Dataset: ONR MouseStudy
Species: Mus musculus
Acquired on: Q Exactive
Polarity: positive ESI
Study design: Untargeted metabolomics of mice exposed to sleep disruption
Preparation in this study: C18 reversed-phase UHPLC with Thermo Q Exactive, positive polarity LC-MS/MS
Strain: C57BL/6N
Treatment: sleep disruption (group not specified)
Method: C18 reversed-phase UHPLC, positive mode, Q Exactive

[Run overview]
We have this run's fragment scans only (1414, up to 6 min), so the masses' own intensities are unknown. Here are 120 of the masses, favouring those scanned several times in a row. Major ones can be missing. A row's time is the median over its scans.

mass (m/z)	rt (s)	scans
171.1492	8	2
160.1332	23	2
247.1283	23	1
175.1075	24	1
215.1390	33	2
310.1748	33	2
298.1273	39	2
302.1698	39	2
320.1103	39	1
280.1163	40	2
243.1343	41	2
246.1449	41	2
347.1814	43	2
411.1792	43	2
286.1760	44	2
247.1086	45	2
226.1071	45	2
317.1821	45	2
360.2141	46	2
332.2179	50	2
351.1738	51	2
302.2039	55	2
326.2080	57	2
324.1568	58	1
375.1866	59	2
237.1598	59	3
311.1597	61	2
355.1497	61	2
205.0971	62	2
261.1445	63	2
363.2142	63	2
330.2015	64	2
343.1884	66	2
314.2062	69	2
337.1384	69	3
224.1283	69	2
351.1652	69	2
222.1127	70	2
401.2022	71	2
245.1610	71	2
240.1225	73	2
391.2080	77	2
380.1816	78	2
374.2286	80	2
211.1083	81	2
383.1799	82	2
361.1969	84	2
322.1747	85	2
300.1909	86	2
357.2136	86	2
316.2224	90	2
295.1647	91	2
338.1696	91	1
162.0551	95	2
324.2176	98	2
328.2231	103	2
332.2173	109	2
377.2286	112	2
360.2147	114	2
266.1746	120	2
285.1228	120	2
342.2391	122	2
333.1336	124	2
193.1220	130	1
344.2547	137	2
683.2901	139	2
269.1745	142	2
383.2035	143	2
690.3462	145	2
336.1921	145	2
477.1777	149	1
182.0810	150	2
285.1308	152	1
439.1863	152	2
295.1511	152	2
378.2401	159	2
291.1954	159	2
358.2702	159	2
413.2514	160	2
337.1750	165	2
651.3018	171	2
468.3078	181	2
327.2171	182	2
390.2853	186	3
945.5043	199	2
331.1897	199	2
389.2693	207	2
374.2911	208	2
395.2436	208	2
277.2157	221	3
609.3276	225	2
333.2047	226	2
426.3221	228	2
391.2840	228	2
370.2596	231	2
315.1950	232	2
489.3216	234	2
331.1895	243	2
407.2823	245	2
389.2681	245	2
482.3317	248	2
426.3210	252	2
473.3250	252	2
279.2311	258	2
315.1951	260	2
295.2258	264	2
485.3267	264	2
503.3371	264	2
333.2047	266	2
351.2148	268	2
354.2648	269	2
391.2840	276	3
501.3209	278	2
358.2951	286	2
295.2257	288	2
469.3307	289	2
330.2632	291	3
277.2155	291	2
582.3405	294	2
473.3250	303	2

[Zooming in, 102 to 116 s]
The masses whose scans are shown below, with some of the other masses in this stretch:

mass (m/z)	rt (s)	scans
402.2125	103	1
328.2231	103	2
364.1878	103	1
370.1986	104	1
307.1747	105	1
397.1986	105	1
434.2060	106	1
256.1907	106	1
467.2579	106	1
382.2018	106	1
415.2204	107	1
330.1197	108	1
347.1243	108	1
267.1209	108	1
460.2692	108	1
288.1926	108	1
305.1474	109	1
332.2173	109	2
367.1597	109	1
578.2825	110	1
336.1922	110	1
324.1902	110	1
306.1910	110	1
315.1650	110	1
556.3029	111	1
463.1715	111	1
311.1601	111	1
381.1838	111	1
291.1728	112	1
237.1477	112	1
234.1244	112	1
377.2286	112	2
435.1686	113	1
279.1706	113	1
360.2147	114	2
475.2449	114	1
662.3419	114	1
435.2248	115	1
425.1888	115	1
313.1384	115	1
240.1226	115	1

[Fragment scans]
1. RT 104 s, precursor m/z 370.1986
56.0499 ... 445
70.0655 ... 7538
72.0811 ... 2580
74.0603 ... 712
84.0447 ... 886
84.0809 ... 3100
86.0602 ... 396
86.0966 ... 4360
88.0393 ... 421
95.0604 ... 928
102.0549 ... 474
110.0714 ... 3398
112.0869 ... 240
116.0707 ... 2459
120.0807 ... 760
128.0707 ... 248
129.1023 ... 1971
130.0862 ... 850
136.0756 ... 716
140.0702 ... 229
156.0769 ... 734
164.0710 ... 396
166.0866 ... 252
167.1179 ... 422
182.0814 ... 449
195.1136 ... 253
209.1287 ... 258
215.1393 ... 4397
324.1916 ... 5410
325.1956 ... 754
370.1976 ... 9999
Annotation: C17H28N3O6+; most likely C17H27N3O6 as [M+H]+. No structure assigned. A better scan would help confirm this.
Annotated peaks: m/z 56.0499 C3H6N+ | m/z 70.0655 C4H8N+ | m/z 72.0811 C4H10N+ | m/z 74.0603 C3H8NO+ | m/z 84.0447 C4H6NO+ | m/z 84.0809 C5H10N+ | m/z 86.0602 C4H8NO+ | m/z 86.0966 C5H12N+ | m/z 88.0393 C3H6NO2+ | m/z 95.0604 C5H7N2+ | m/z 102.0549 C4H8NO2+ | m/z 110.0714 C5H8N3+ | m/z 116.0707 C5H10NO2+ | m/z 120.0807 C8H10N+ | m/z 129.1023 C6H13N2O+ | m/z 130.0862 C6H12NO2+ | m/z 136.0756 C8H10NO+ | m/z 156.0769 C6H10N3O2+ | m/z 164.0710 C9H10NO2+ | m/z 167.1179 C9H15N2O+ | m/z 182.0814 C9H12NO3+ | m/z 215.1393 C10H19N2O3+ | m/z 324.1916 C16H26N3O4+ (CH2O2 lost) | m/z 370.1976 precursor
Structure candidates for C17H27N3O6 [M+H]+, most likely first: O=C(O)CCCCCCCCC(O)C(=O)NC(Cc1cnc[nH]1)C(=O)O (in silico): 0.06 | O=C(O)CCCCCCCC(O)CC(=O)NC(Cc1cnc[nH]1)C(=O)O (in silico): 0.04 | not listed: 0.90

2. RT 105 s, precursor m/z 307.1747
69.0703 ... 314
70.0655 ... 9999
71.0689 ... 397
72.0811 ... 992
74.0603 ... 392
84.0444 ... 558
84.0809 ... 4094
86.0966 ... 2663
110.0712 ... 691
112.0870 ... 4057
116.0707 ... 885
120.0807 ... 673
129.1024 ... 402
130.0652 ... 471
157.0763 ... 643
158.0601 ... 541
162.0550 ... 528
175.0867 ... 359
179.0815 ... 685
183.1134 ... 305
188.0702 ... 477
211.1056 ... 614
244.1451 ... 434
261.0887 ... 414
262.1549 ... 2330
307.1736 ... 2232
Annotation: Best ion formula, uncertain: C15H23N4O3+.
Annotated peaks: m/z 70.0655 C4H8N+ | m/z 72.0811 C4H10N+ | m/z 84.0444 C4H6NO+ | m/z 84.0809 C5H10N+ | m/z 86.0966 C5H12N+ | m/z 110.0712 C5H8N3+ | m/z 112.0870 C5H10N3+ | m/z 116.0707 C5H10NO2+ | m/z 120.0807 C8H10N+ | m/z 129.1024 C6H13N2O+ | m/z 130.0652 C9H8N+ | m/z 157.0763 C10H9N2+ | m/z 158.0601 C10H8NO+ | m/z 162.0550 C9H8NO2+ | m/z 179.0815 C9H11N2O2+ | m/z 188.0702 C11H10NO2+ | m/z 244.1451 C14H18N3O+ (CH5NO2 lost) | m/z 262.1549 C14H20N3O2+ (CH3NO lost) | m/z 307.1736 precursor

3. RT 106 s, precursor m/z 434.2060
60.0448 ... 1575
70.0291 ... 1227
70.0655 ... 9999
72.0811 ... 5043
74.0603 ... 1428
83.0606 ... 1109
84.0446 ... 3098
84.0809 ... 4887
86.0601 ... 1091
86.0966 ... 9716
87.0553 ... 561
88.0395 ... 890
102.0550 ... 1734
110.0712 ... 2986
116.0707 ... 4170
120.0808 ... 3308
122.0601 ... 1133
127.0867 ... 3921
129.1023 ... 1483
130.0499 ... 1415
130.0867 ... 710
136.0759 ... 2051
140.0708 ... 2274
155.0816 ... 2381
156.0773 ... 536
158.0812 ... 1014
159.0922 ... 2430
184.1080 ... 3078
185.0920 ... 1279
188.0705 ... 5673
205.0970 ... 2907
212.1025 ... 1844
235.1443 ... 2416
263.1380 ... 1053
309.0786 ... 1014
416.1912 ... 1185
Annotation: Low-mass fragments fit 158.0812 C7H12NO3+, 155.0816 C7H11N2O2+, 140.0708 C7H10NO2+, 136.0759 C8H10NO+, 130.0867 C6H12NO2+, 130.0499 C5H8NO3+, 129.1023 C6H13N2O+, 127.0867 C6H11N2O+, 120.0808 C8H10N+, 116.0707 C5H10NO2+, 102.0550 C4H8NO2+, 88.0395 C3H6NO2+, 87.0553 C3H7N2O+, 86.0966 C5H12N+, 86.0601 C4H8NO+, 84.0809 C5H10N+, 84.0446 C4H6NO+, 83.0606 C4H7N2+, 74.0603 C3H8NO+, 72.0811 C4H10N+, 70.0655 C4H8N+, 70.0291 C3H4NO+, 60.0448 C2H6NO+. Possible markers: 136.0759 (tyrosine immonium), 120.0808 (phenylalanine immonium), 86.0966 (leucine or isoleucine immonium). Candidate ion formulas, none certain: C25H28N3O4+ 0.09.

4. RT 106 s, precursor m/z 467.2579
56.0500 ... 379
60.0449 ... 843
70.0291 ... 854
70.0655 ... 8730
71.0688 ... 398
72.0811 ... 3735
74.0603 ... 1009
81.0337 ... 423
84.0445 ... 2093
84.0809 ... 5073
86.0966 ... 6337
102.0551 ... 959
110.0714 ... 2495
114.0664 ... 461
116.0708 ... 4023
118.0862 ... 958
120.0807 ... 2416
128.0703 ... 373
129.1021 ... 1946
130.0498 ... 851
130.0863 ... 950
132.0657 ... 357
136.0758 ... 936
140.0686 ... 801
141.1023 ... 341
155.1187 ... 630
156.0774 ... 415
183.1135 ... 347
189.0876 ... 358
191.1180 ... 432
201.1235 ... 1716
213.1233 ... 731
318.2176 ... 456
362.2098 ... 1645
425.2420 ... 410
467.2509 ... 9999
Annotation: Low-mass fragments fit 155.1187 C8H15N2O+, 136.0758 C8H10NO+, 130.0863 C6H12NO2+, 130.0498 C5H8NO3+, 120.0807 C8H10N+, 118.0862 C5H12NO2+, 116.0708 C5H10NO2+, 102.0551 C4H8NO2+, 86.0966 C5H12N+, 84.0809 C5H10N+, 84.0445 C4H6NO+, 74.0603 C3H8NO+, 72.0811 C4H10N+, 70.0655 C4H8N+, 70.0291 C3H4NO+, 60.0449 C2H6NO+. Possible markers: 120.0807 (phenylalanine immonium), 86.0966 (leucine or isoleucine immonium), 84.0809 (lysine or pipecolate immonium). Candidate ion formulas, none certain: C24H39N2O5S+ 0.13.

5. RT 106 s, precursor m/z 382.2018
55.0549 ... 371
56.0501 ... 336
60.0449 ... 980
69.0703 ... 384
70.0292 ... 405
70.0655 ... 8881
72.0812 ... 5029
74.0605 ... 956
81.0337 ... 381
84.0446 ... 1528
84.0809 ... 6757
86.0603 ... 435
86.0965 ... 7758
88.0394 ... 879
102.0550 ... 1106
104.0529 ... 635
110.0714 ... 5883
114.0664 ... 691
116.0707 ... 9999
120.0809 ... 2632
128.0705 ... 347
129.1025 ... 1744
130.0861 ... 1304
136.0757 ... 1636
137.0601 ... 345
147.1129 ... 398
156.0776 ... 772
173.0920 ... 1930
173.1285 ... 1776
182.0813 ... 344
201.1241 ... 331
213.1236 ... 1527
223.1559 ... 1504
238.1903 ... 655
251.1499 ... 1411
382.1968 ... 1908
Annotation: Low-mass fragments fit 173.0920 C7H13N2O3+, 136.0757 C8H10NO+, 129.1025 C6H13N2O+, 120.0809 C8H10N+, 116.0707 C5H10NO2+, 102.0550 C4H8NO2+, 88.0394 C3H6NO2+, 86.0965 C5H12N+, 84.0809 C5H10N+, 84.0446 C4H6NO+, 74.0605 C3H8NO+, 72.0812 C4H10N+, 70.0655 C4H8N+, 60.0449 C2H6NO+. Possible markers: 136.0757 (tyrosine immonium), 120.0809 (phenylalanine immonium), 86.0965 (leucine or isoleucine immonium).

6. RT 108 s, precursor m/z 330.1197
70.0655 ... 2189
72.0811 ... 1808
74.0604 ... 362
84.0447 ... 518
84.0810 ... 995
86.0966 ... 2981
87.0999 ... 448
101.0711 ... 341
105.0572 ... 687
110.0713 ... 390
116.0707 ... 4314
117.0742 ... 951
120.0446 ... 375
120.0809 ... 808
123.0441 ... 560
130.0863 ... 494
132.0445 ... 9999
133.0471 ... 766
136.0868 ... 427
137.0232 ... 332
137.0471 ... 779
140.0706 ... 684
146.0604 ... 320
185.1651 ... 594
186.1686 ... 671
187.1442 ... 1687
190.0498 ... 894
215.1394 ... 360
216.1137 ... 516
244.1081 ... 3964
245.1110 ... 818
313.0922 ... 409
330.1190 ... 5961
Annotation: Low-mass fragments fit 120.0809 C8H10N+, 116.0707 C5H10NO2+, 86.0966 C5H12N+, 84.0810 C5H10N+, 84.0447 C4H6NO+, 72.0811 C4H10N+, 70.0655 C4H8N+. Possible markers: 86.0966 (leucine or isoleucine immonium), 70.0655 (proline immonium).

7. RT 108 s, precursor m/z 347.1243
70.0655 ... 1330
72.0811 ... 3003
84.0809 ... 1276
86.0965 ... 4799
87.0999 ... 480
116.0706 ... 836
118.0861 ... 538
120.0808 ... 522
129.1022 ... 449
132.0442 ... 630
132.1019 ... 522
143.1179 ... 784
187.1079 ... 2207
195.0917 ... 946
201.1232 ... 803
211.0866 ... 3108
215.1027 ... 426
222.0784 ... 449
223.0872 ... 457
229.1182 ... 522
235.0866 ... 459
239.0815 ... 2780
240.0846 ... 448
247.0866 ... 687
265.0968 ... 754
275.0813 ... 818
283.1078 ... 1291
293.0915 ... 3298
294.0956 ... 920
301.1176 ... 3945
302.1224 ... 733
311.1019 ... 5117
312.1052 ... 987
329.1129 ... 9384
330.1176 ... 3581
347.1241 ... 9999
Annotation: Best ion formula, uncertain: C17H19N2O6+.
Annotated peaks: m/z 70.0655 C4H8N+ | m/z 72.0811 C4H10N+ | m/z 84.0809 C5H10N+ | m/z 86.0965 C5H12N+ | m/z 116.0706 C5H10NO2+ | m/z 118.0861 C5H12NO2+ | m/z 120.0808 C8H10N+ | m/z 129.1022 C6H13N2O+ | m/z 132.0442 C8H6NO+ | m/z 195.0917 C13H11N2+ | m/z 211.0866 C13H11N2O+ | m/z 215.1027 C9H15N2O4+ | m/z 223.0872 C14H11N2O+ | m/z 235.0866 C15H11N2O+ | m/z 239.0815 C14H11N2O2+ | m/z 247.0866 C16H11N2O+ | m/z 265.0968 C16H13N2O2+ | m/z 275.0813 C17H11N2O2+ | m/z 283.1078 C16H15N2O3+ (CH2O2 + H2O lost) | m/z 293.0915 C17H13N2O3+ (3 H2O lost) | m/z 301.1176 C16H17N2O4+ (CH2O2 lost) | m/z 311.1019 C17H15N2O4+ (2 H2O lost) | m/z 329.1129 C17H17N2O5+ (H2O lost) | m/z 347.1241 precursor
Structure candidates for C17H18N2O6 [M+H]+, most likely first: O=C(O)c1cc2c([nH]c3ccccc32)c(C(O)CC(O)C(O)CO)n1 (in silico): 0.11 | not listed: 0.89

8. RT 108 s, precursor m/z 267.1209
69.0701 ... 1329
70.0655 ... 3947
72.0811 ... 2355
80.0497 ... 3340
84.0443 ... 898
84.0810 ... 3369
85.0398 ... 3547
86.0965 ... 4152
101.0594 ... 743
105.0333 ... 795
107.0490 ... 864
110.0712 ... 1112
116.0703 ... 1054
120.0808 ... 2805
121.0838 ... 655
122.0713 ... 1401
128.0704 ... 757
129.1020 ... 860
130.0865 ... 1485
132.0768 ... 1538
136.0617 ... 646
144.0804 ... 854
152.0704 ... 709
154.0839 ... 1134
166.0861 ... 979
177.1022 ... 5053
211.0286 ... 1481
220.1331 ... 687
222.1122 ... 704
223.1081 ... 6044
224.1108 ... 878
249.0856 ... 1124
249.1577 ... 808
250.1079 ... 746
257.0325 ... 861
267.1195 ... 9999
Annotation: Low-mass fragments fit 144.0804 C10H10N+, 130.0865 C6H12NO2+, 120.0808 C8H10N+, 116.0703 C5H10NO2+, 86.0965 C5H12N+, 85.0398 C3H5N2O+, 84.0810 C5H10N+, 84.0443 C4H6NO+, 80.0497 C5H6N+, 72.0811 C4H10N+, 70.0655 C4H8N+, 69.0701 C5H9+. Possible markers: 120.0808 (phenylalanine immonium), 86.0965 (leucine or isoleucine immonium), 84.0810 (lysine or pipecolate immonium).

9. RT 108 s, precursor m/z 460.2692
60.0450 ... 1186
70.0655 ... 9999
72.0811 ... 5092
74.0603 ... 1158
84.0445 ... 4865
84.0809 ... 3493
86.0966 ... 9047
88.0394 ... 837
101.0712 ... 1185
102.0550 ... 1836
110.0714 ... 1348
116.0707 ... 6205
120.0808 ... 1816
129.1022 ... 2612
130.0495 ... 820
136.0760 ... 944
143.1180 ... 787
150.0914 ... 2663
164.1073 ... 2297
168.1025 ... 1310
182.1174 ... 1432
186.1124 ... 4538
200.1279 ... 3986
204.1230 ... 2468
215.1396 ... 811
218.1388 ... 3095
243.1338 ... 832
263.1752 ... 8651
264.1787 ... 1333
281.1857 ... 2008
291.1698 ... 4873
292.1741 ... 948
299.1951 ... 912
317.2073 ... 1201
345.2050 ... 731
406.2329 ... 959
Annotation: Low-mass fragments fit 168.1025 C9H14NO2+, 164.1073 C10H14NO+, 150.0914 C9H12NO+, 143.1180 C7H15N2O+, 136.0760 C8H10NO+, 130.0495 C5H8NO3+, 120.0808 C8H10N+, 116.0707 C5H10NO2+, 102.0550 C4H8NO2+, 101.0712 C4H9N2O+, 88.0394 C3H6NO2+, 86.0966 C5H12N+, 84.0809 C5H10N+, 84.0445 C4H6NO+, 74.0603 C3H8NO+, 72.0811 C4H10N+, 70.0655 C4H8N+, 60.0450 C2H6NO+. Possible markers: 120.0808 (phenylalanine immonium), 86.0966 (leucine or isoleucine immonium), 84.0809 (lysine or pipecolate immonium).

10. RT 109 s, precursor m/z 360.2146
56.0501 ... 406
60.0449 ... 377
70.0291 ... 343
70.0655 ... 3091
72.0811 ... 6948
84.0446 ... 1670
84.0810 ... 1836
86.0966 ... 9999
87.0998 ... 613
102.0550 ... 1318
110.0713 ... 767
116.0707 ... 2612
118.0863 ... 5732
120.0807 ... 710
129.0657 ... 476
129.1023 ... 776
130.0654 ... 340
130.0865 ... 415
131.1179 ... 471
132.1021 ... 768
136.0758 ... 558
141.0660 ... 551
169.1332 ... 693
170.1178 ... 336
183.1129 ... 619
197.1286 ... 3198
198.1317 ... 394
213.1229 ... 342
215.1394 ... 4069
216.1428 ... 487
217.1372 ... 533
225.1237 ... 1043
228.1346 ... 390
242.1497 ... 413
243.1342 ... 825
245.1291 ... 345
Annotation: [M+H]+ of C16H29N3O6; a weak lead is Glu-Ile-Val, CCC(C)C(NC(=O)C(N)CCC(=O)O)C(=O)NC(C(=O)O)C(C)C or something close to it.
Annotated peaks: m/z 56.0501 C3H6N+ | m/z 70.0655 C4H8N+ | m/z 72.0811 C4H10N+ | m/z 84.0446 C4H6NO+ | m/z 84.0810 C5H10N+ | m/z 86.0966 C5H12N+ | m/z 102.0550 C4H8NO2+ | m/z 110.0713 C5H8N3+ | m/z 116.0707 C5H10NO2+ | m/z 118.0863 C5H12NO2+ | m/z 120.0807 C8H10N+ | m/z 129.0657 C5H9N2O2+ | m/z 129.1023 C6H13N2O+ | m/z 130.0865 C6H12NO2+ | m/z 131.1179 C6H15N2O+ | m/z 132.1021 C6H14NO2+ | m/z 136.0758 C8H10NO+ | m/z 141.0660 C6H9N2O2+ | m/z 169.1332 C9H17N2O+ | m/z 183.1129 C9H15N2O2+ | m/z 197.1286 C10H17N2O2+ | m/z 215.1394 C10H19N2O3+ | m/z 225.1237 C11H17N2O3+ | m/z 242.1497 C11H20N3O3+ | m/z 243.1342 C11H19N2O4+
Structure candidates for C16H29N3O6 [M+H]+, most likely first: Glu-Ile-Val, CCC(C)C(NC(=O)C(N)CCC(=O)O)C(=O)NC(C(=O)O)C(C)C: 0.34 | Glu-Leu-Val, CC(C)CC(NC(=O)C(N)CCC(=O)O)C(=O)NC(C(=O)O)C(C)C: 0.09 | not listed: 0.57

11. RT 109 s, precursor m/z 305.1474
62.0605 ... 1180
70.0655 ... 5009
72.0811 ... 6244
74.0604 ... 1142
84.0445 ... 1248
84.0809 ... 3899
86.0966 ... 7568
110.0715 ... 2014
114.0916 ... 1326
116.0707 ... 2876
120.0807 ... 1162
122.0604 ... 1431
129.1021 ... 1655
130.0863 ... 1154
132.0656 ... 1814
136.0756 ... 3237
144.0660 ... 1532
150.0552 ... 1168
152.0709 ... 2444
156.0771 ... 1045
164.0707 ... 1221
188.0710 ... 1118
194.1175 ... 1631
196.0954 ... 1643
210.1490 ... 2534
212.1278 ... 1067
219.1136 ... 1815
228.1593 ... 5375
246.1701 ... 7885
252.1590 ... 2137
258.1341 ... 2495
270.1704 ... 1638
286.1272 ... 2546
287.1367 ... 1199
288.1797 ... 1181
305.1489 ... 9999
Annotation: Best ion formula, uncertain: C14H22N2NaO4+. This ion alone may not settle the call.
Annotated peaks: m/z 62.0605 C2H8NO+ | m/z 70.0655 C4H8N+ | m/z 72.0811 C4H10N+ | m/z 74.0604 C3H8NO+ | m/z 84.0445 C4H6NO+ | m/z 84.0809 C5H10N+ | m/z 86.0966 C5H12N+ | m/z 114.0916 C6H12NO+ | m/z 116.0707 C5H10NO2+ | m/z 120.0807 C8H10N+ | m/z 122.0604 C7H8NO+ | m/z 129.1021 C6H13N2O+ | m/z 130.0863 C6H12NO2+ | m/z 132.0656 C5H10NO3+ | m/z 136.0756 C8H10NO+ | m/z 144.0660 C6H10NO3+ | m/z 150.0552 C8H8NO2+ | m/z 152.0709 C8H10NO2+ | m/z 164.0707 C9H10NO2+ | m/z 188.0710 C11H10NO2+ | m/z 194.1175 C11H16NO2+ | m/z 196.0954 C8H15NNaO3+ | m/z 210.1490 C12H20NO2+ (C2H2NNaO2 lost) | m/z 212.1278 C11H18NO3+ (C3H4NNaO lost) | m/z 219.1136 C12H15N2O2+ | m/z 228.1593 C12H22NO3+ (C2NNaO lost) | m/z 252.1590 C14H22NO3+ (NNaO lost) | m/z 258.1341 C13H19N2NaO2+• | m/z 287.1367 C14H20N2NaO3+ (H2O lost) | m/z 305.1489 precursor

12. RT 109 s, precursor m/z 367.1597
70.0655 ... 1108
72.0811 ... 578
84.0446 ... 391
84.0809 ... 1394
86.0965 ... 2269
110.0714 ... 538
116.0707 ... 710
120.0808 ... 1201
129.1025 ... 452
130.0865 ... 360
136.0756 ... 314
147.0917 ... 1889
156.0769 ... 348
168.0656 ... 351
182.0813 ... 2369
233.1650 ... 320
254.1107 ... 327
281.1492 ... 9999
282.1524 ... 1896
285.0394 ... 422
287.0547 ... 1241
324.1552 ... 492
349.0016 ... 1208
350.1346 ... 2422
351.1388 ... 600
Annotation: Best ion formula, uncertain: C16H23N4O6+. A better scan would help confirm this.
Annotated peaks: m/z 70.0655 C4H8N+ | m/z 72.0811 C4H10N+ | m/z 84.0809 C5H10N+ | m/z 86.0965 C5H12N+ | m/z 110.0714 C5H8N3+ | m/z 116.0707 C5H10NO2+ | m/z 120.0808 C8H10N+ | m/z 129.1025 C6H13N2O+ | m/z 147.0917 C9H11N2+ | m/z 182.0813 C9H12NO3+ | m/z 281.1492 C14H21N2O4+ (C2H2N2O2 lost) | m/z 324.1552 C15H22N3O5+ (HNCO lost) | m/z 350.1346 C16H20N3O6+ (NH3 lost)

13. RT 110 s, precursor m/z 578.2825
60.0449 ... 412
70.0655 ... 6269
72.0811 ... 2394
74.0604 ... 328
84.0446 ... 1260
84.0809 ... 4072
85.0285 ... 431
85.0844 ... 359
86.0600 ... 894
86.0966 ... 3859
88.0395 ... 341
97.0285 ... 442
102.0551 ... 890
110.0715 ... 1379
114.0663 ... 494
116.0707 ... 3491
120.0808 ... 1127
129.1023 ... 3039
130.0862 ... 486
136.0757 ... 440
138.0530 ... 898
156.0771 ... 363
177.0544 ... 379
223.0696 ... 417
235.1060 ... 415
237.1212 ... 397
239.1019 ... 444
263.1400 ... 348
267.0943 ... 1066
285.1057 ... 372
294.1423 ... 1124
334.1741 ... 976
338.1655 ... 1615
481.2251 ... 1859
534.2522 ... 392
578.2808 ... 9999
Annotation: C25H41N5NaO9+; most likely C25H41N5O9 as [M+Na]+. No structure assigned.
Annotated peaks: m/z 60.0449 C2H6NO+ | m/z 70.0655 C4H8N+ | m/z 72.0811 C4H10N+ | m/z 74.0604 C3H8NO+ | m/z 84.0446 C4H6NO+ | m/z 84.0809 C5H10N+ | m/z 85.0285 C4H5O2+ | m/z 86.0600 C4H8NO+ | m/z 86.0966 C5H12N+ | m/z 88.0395 C3H6NO2+ | m/z 97.0285 C5H5O2+ | m/z 102.0551 C4H8NO2+ | m/z 110.0715 C5H8N3+ | m/z 114.0663 C4H8N3O+ | m/z 116.0707 C5H10NO2+ | m/z 120.0808 C8H10N+ | m/z 129.1023 C6H13N2O+ | m/z 130.0862 C6H12NO2+ | m/z 136.0757 C8H10NO+ | m/z 138.0530 C5H9NNaO2+ | m/z 156.0771 C6H10N3O2+ | m/z 177.0544 C10H9O3+ | m/z 223.0696 C8H12N2NaO4+ | m/z 235.1060 C10H16N2NaO3+ | m/z 237.1212 C10H18N2NaO3+ | m/z 239.1019 C11H15N2O4+ | m/z 481.2251 C20H34N4NaO8+ (C5H7NO lost) | m/z 534.2522 C23H37N5NaO8+ (C2H4O lost) | m/z 578.2808 precursor

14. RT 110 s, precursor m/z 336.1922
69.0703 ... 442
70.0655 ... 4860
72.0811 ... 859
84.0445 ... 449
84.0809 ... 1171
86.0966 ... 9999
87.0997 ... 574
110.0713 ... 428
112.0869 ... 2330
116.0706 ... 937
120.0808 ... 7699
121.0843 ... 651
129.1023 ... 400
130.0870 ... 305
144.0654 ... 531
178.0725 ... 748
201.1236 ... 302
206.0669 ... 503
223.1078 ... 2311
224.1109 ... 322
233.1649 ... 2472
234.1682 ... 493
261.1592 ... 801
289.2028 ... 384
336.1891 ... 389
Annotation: [M+H]+ of C17H25N3O4; a weak lead is Leu-Phe-Gly, CC(C)CC(N)C(=O)NC(Cc1ccccc1)C(=O)NCC(=O)O or something close to it.
Annotated peaks: m/z 69.0703 C5H9+ | m/z 70.0655 C4H8N+ | m/z 72.0811 C4H10N+ | m/z 84.0445 C4H6NO+ | m/z 84.0809 C5H10N+ | m/z 86.0966 C5H12N+ | m/z 110.0713 C5H8N3+ | m/z 112.0869 C5H10N3+ | m/z 116.0706 C5H10NO2+ | m/z 120.0808 C8H10N+ | m/z 144.0654 C6H10NO3+ | m/z 223.1078 C11H15N2O3+ | m/z 233.1649 C14H21N2O+ | m/z 261.1592 C15H21N2O2+ (C2H5NO2 lost) | m/z 336.1891 precursor
Structure candidates for C17H25N3O4 [M+H]+, most likely first: Leu-Phe-Gly, CC(C)CC(N)C(=O)NC(Cc1ccccc1)C(=O)NCC(=O)O: 0.38 | Ile-Phe-Gly, CCC(C)C(N)C(=O)NC(Cc1ccccc1)C(=O)NCC(=O)O: 0.07 | not listed: 0.55

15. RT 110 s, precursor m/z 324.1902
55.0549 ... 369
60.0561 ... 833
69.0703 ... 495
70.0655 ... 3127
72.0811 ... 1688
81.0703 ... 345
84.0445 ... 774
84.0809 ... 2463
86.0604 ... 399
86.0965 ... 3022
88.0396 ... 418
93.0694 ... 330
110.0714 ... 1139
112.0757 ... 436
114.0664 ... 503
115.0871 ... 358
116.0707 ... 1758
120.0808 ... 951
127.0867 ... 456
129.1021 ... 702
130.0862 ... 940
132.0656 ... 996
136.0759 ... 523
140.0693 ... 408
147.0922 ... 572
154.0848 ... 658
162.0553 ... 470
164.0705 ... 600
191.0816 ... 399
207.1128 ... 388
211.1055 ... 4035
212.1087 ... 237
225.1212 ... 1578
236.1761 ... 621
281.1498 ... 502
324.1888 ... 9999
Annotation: C14H27N3NaO4+; most likely C14H27N3O4 as [M+Na]+. No structure assigned.
Annotated peaks: m/z 55.0549 C4H7+ | m/z 69.0703 C5H9+ | m/z 70.0655 C4H8N+ | m/z 72.0811 C4H10N+ | m/z 81.0703 C6H9+ | m/z 84.0445 C4H6NO+ | m/z 84.0809 C5H10N+ | m/z 86.0604 C4H8NO+ | m/z 86.0965 C5H12N+ | m/z 88.0396 C3H6NO2+ | m/z 93.0694 C7H9+ | m/z 110.0714 C5H8N3+ | m/z 112.0757 C6H10NO+ | m/z 114.0664 C4H8N3O+ | m/z 115.0871 C5H11N2O+ | m/z 116.0707 C5H10NO2+ | m/z 120.0808 C8H10N+ | m/z 127.0867 C6H11N2O+ | m/z 129.1021 C6H13N2O+ | m/z 130.0862 C6H12NO2+ | m/z 132.0656 C5H10NO3+ | m/z 136.0759 C8H10NO+ | m/z 147.0922 C9H11N2+ | m/z 154.0848 C6H13NNaO2+ | m/z 162.0553 C9H8NO2+ | m/z 164.0705 C9H10NO2+ | m/z 207.1128 C11H15N2O2+ | m/z 211.1055 C8H16N2NaO3+ | m/z 225.1212 C9H18N2NaO3+ (C5H9NO lost) | m/z 236.1761 C13H22N3O+ | m/z 324.1888 precursor

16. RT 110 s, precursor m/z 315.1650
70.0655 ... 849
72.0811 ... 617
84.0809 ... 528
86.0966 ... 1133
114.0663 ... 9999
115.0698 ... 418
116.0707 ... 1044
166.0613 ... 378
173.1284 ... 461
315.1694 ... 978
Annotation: Candidate ion formulas, none certain: C13H23N4O5+ 0.57. The first would be C13H22N4O5 as [M+H]+. Assuming C13H23N4O5+: fragment formulas: 173.1284 C8H17N2O2+, 114.0663 C4H8N3O+, 86.0966 C5H12N+, 84.0809 C5H10N+, 72.0811 C4H10N+, 70.0655 C4H8N+.

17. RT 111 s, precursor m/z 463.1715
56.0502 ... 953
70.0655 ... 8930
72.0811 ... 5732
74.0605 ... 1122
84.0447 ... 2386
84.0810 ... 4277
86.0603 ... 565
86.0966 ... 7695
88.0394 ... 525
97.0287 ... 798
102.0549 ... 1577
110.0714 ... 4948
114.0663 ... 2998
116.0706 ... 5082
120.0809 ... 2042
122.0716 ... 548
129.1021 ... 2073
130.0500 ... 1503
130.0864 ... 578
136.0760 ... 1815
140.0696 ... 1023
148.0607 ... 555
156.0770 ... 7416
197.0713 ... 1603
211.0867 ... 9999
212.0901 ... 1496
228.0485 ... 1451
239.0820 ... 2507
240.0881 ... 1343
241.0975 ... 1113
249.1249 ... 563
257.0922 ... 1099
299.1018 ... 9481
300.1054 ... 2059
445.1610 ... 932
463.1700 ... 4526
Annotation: Reads as metal adduct ion.

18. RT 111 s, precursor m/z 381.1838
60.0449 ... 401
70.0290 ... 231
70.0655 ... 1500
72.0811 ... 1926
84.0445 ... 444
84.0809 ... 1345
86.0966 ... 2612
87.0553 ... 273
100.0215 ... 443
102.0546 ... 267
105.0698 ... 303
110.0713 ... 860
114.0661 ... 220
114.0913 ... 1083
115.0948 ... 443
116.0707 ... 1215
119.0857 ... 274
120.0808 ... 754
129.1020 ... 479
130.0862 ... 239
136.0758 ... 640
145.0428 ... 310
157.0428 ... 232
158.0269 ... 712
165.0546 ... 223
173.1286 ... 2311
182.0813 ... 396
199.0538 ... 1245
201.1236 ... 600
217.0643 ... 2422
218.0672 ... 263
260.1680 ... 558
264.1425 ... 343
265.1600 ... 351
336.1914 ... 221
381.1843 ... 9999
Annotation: Low-mass fragments fit 136.0758 C8H10NO+, 120.0808 C8H10N+, 119.0857 C9H11+, 116.0707 C5H10NO2+, 105.0698 C8H9+, 102.0546 C4H8NO2+, 87.0553 C3H7N2O+, 86.0966 C5H12N+, 84.0809 C5H10N+, 84.0445 C4H6NO+, 72.0811 C4H10N+, 70.0655 C4H8N+, 70.0290 C3H4NO+, 60.0449 C2H6NO+. Possible markers: 136.0758 (tyrosine immonium), 120.0808 (phenylalanine immonium), 86.0966 (leucine or isoleucine immonium). Candidate ion formulas, none certain: C19H29N2O4S+ 0.36.

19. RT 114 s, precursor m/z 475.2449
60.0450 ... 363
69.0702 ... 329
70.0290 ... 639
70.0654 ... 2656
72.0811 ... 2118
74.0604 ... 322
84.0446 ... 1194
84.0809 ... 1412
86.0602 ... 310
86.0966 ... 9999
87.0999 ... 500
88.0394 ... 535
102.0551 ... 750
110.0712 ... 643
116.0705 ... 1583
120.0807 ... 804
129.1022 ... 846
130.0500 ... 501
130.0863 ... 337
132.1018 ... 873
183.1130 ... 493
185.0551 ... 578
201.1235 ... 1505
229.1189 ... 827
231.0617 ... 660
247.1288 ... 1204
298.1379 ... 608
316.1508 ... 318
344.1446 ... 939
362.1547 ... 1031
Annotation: Low-mass fragments fit 130.0500 C5H8NO3+, 120.0807 C8H10N+, 116.0705 C5H10NO2+, 102.0551 C4H8NO2+, 88.0394 C3H6NO2+, 86.0966 C5H12N+, 84.0809 C5H10N+, 84.0446 C4H6NO+, 72.0811 C4H10N+, 70.0654 C4H8N+, 70.0290 C3H4NO+. Possible markers: 86.0966 (leucine or isoleucine immonium), 70.0654 (proline immonium).

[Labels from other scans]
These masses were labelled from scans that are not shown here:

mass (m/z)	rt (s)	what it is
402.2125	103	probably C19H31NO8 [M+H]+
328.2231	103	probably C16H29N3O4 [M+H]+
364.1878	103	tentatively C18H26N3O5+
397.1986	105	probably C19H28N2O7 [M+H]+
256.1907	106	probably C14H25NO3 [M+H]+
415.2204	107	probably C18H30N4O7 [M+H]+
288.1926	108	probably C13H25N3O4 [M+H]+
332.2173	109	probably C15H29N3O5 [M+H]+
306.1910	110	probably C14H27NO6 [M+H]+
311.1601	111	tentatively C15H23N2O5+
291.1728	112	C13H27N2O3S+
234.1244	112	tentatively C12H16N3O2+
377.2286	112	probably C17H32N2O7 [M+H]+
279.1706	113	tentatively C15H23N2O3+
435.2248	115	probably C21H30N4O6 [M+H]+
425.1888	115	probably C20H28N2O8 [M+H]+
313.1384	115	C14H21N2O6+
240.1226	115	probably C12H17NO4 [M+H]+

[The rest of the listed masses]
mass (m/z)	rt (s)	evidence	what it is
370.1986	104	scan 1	probably C17H27N3O6 [M+H]+
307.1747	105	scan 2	tentatively C15H23N4O3+
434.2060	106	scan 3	unlabelled
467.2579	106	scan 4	unlabelled
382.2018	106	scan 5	unlabelled
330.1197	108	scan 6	unlabelled
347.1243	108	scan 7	tentatively C17H19N2O6+
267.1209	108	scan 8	unlabelled
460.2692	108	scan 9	unlabelled
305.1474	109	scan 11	tentatively C14H22N2NaO4+
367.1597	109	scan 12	tentatively C16H23N4O6+
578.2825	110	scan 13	probably C25H41N5O9 [M+Na]+
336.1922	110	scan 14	tentatively Leu-Phe-Gly or an isomer, C17H25N3O4 [M+H]+
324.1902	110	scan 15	probably C14H27N3O4 [M+Na]+
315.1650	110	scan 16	unlabelled
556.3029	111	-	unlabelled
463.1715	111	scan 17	probably a metal adduct ion
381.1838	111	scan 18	unlabelled
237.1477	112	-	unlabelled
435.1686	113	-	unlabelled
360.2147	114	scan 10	tentatively Glu-Ile-Val or an isomer, C16H29N3O6 [M+H]+
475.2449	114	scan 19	unlabelled
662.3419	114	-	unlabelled